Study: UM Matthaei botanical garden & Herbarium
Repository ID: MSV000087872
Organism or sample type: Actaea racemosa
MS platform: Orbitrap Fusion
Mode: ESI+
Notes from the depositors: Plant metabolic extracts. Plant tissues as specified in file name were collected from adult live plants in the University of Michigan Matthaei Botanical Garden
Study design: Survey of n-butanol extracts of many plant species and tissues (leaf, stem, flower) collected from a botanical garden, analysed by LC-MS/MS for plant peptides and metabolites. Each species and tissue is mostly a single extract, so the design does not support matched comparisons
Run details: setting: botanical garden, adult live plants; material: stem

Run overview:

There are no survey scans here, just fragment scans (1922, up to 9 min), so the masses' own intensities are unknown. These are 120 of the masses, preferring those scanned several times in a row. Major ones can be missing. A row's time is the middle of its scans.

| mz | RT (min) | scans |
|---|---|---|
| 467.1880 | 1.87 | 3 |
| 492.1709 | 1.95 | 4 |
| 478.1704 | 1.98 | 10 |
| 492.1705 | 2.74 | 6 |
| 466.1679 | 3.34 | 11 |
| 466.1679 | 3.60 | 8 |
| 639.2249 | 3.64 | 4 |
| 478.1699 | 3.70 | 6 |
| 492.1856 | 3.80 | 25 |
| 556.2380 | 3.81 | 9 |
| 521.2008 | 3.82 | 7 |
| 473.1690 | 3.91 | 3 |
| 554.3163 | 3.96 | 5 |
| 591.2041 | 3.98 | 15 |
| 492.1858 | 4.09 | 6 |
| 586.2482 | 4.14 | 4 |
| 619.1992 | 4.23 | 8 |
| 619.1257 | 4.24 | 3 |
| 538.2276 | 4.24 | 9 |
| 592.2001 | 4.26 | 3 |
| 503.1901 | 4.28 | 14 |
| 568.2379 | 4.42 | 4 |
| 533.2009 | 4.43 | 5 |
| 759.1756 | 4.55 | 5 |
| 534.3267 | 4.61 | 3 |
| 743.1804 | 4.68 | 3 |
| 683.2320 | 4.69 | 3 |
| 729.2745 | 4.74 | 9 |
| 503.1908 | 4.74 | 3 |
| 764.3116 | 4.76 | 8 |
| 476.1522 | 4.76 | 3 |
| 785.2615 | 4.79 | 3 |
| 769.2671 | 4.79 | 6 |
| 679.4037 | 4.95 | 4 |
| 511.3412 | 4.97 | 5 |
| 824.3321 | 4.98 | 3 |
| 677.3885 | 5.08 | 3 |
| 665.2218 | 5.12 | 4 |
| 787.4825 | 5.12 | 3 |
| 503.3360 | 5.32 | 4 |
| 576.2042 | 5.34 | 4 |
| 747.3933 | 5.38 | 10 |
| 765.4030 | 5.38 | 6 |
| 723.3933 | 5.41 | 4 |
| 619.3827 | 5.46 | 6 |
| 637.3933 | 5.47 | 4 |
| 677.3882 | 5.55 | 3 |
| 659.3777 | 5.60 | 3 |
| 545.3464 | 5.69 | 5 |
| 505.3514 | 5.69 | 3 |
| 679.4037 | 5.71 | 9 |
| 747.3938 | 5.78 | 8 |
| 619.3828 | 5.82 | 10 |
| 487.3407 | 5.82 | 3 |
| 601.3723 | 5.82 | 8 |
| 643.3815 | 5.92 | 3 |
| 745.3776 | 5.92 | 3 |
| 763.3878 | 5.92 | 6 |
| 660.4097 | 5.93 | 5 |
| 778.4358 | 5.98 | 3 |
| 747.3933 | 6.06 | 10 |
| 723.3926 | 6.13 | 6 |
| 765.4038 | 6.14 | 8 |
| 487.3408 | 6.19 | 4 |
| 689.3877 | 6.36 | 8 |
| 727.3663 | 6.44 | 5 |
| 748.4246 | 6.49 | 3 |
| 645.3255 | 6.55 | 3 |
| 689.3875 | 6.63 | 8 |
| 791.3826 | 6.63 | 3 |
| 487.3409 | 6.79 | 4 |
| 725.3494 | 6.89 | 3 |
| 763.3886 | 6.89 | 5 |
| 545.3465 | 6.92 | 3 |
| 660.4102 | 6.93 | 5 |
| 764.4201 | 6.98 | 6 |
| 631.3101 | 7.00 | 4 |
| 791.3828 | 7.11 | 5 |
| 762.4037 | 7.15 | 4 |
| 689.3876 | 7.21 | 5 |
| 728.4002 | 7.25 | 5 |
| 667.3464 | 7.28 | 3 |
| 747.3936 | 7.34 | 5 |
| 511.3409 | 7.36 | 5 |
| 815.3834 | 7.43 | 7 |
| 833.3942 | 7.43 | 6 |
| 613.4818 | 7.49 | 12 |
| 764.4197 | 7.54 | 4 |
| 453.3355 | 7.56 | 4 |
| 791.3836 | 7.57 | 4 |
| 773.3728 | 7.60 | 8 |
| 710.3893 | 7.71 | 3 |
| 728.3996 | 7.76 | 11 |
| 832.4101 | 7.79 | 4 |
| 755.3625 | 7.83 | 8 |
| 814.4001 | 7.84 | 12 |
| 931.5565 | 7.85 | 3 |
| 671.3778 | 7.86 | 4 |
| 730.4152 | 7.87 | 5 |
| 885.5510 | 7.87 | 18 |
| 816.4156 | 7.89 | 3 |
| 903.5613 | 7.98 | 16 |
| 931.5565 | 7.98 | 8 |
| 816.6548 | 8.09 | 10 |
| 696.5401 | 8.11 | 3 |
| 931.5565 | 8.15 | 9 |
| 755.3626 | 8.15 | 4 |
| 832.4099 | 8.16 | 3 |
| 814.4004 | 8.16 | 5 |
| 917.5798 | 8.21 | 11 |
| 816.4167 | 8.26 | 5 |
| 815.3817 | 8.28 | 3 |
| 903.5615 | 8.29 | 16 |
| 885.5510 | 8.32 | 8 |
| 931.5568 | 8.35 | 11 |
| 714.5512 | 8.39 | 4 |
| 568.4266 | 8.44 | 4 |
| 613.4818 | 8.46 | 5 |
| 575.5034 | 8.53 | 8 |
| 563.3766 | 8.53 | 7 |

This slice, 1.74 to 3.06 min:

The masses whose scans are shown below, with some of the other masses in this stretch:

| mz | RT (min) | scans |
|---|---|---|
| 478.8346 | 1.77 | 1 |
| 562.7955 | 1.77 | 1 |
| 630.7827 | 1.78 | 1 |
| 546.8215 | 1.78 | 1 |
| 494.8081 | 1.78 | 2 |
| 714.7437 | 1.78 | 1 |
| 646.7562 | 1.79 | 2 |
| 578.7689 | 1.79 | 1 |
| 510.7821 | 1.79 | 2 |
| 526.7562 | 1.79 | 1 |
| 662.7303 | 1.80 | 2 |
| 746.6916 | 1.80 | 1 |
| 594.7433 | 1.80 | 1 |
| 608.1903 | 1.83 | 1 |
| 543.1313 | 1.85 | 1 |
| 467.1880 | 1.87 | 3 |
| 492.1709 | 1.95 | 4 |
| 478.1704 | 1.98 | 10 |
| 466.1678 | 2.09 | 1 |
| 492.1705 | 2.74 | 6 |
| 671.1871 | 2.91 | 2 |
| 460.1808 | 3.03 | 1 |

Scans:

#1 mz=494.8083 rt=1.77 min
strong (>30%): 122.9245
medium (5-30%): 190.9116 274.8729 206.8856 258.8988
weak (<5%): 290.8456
Reads as inorganic or metal-containing ion.

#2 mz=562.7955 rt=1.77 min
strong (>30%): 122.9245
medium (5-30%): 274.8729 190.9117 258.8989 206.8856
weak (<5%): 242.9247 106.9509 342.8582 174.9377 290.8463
Reads as inorganic or metal-containing ion.

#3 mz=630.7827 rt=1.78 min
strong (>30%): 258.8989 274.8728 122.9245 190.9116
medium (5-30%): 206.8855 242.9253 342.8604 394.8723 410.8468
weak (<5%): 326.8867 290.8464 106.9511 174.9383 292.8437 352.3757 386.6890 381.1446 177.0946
Reads as inorganic or metal-containing ion.

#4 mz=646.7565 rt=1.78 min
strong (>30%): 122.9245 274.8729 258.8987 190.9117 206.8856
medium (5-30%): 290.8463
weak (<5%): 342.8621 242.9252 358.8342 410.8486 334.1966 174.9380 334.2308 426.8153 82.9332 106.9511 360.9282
Reads as inorganic or metal-containing ion.

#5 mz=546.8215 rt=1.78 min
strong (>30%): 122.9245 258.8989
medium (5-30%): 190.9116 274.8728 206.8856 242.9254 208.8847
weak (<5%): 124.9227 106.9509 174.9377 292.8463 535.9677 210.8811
Reads as inorganic or metal-containing ion.

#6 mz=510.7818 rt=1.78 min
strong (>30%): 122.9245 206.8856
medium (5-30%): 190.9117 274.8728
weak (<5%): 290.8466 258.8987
Reads as inorganic or metal-containing ion.

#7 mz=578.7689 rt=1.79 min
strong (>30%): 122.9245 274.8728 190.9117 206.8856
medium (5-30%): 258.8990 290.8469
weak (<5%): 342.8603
Reads as inorganic or metal-containing ion.

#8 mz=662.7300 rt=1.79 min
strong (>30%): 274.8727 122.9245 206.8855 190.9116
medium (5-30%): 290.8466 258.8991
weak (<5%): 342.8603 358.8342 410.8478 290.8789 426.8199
Reads as inorganic or metal-containing ion.

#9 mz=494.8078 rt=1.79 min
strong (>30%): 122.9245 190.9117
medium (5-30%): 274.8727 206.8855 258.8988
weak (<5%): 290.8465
Reads as inorganic or metal-containing ion.

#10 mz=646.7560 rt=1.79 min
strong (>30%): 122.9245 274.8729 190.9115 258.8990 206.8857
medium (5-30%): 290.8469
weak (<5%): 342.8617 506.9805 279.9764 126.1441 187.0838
Reads as inorganic or metal-containing ion.

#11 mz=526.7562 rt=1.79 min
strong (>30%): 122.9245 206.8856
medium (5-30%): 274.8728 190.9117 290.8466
Reads as inorganic or metal-containing ion.

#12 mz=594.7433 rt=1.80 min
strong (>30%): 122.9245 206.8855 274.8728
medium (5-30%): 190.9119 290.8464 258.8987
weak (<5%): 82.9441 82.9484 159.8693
Reads as inorganic or metal-containing ion.

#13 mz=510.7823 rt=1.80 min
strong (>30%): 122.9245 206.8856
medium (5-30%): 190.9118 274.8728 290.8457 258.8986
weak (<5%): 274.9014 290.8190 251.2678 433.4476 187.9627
Reads as inorganic or metal-containing ion.

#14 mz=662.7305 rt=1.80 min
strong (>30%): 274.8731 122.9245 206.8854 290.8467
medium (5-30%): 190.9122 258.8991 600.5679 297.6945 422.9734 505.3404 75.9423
Reads as inorganic or metal-containing ion.

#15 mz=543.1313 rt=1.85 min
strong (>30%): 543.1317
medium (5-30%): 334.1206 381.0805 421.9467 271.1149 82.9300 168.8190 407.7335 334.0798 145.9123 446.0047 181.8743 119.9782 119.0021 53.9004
Mass differences fit C6H10O5 to 381.0805. Ion formula C21H28NaO15+; adduct and structure open. This scan alone may not settle the call.

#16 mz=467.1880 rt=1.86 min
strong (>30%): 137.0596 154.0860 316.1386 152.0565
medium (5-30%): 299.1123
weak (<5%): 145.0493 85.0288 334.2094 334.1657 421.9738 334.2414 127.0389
Ion formula probably C21H32NaO10+. This scan alone may not settle the call.

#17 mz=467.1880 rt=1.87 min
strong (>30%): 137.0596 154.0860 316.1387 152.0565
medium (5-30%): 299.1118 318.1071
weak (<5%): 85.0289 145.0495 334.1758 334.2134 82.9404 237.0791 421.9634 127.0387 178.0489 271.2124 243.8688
Ion formula probably C21H32NaO10+. This scan alone may not settle the call.

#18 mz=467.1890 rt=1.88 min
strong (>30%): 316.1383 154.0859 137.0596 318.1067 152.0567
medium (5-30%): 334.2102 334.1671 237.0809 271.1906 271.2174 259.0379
C21H32NaO10+; most likely C21H32O10 as [M+Na]+. No structure assigned. This scan alone may not settle the call.

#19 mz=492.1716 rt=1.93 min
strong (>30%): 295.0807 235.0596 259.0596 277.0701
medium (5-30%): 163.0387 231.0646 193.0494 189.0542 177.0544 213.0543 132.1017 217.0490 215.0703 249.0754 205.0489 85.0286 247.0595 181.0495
Ion formula C20H30NO13+; adduct and structure open.

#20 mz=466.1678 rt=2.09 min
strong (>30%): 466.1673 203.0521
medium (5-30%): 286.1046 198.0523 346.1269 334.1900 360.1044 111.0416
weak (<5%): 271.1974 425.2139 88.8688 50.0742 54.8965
Mass differences fit C6H12O6 to 286.1046. Ion formula probably C20H29NNaO10+.

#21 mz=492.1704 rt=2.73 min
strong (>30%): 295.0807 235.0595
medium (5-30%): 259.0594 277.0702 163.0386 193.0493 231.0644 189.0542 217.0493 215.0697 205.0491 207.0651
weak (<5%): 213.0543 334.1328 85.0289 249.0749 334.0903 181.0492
C20H30NO13+; most likely C20H26O13 as [M+NH4]+. No structure assigned.

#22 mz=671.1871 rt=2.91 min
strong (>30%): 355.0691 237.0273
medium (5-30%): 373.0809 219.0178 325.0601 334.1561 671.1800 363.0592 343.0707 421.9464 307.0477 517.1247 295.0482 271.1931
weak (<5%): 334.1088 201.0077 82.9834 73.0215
Reads as siloxane background ion.

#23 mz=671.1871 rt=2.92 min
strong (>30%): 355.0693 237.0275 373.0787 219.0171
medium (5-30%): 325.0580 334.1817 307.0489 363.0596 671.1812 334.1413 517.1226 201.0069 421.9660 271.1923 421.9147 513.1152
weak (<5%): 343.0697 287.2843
Reads as siloxane background ion.

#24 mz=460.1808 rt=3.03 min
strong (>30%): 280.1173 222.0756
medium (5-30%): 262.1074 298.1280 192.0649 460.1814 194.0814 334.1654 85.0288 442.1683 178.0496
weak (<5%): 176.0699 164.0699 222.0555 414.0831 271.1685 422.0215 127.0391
Ion formula C20H30NO11+; adduct and structure open.

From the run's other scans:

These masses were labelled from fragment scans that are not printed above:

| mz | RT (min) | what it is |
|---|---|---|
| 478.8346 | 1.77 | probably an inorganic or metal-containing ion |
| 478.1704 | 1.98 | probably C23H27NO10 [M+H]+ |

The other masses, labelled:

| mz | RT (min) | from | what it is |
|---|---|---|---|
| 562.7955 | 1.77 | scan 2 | probably an inorganic or metal-containing ion |
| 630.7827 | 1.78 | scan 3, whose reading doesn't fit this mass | not assigned |
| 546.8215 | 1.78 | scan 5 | probably an inorganic or metal-containing ion |
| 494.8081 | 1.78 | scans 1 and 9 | probably an inorganic or metal-containing ion |
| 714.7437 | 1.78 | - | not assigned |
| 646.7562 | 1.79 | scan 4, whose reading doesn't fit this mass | not assigned |
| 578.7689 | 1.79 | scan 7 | probably an inorganic or metal-containing ion |
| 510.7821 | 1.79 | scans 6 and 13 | probably an inorganic or metal-containing ion |
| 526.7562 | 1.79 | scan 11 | probably an inorganic or metal-containing ion |
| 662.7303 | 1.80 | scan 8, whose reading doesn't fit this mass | not assigned |
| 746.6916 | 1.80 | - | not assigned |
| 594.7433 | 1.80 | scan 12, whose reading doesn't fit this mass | not assigned |
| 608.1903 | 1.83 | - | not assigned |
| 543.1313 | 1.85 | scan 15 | probably C21H28NaO15+ |
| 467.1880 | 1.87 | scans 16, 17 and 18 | probably C21H32O10 [M+Na]+ |
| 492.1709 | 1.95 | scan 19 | C20H30NO13+ |
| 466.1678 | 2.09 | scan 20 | tentatively C20H29NNaO10+ |
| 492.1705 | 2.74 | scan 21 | probably C20H26O13 [M+NH4]+ |
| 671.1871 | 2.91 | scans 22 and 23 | probably a siloxane background ion |
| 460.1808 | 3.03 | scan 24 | C20H30NO11+ |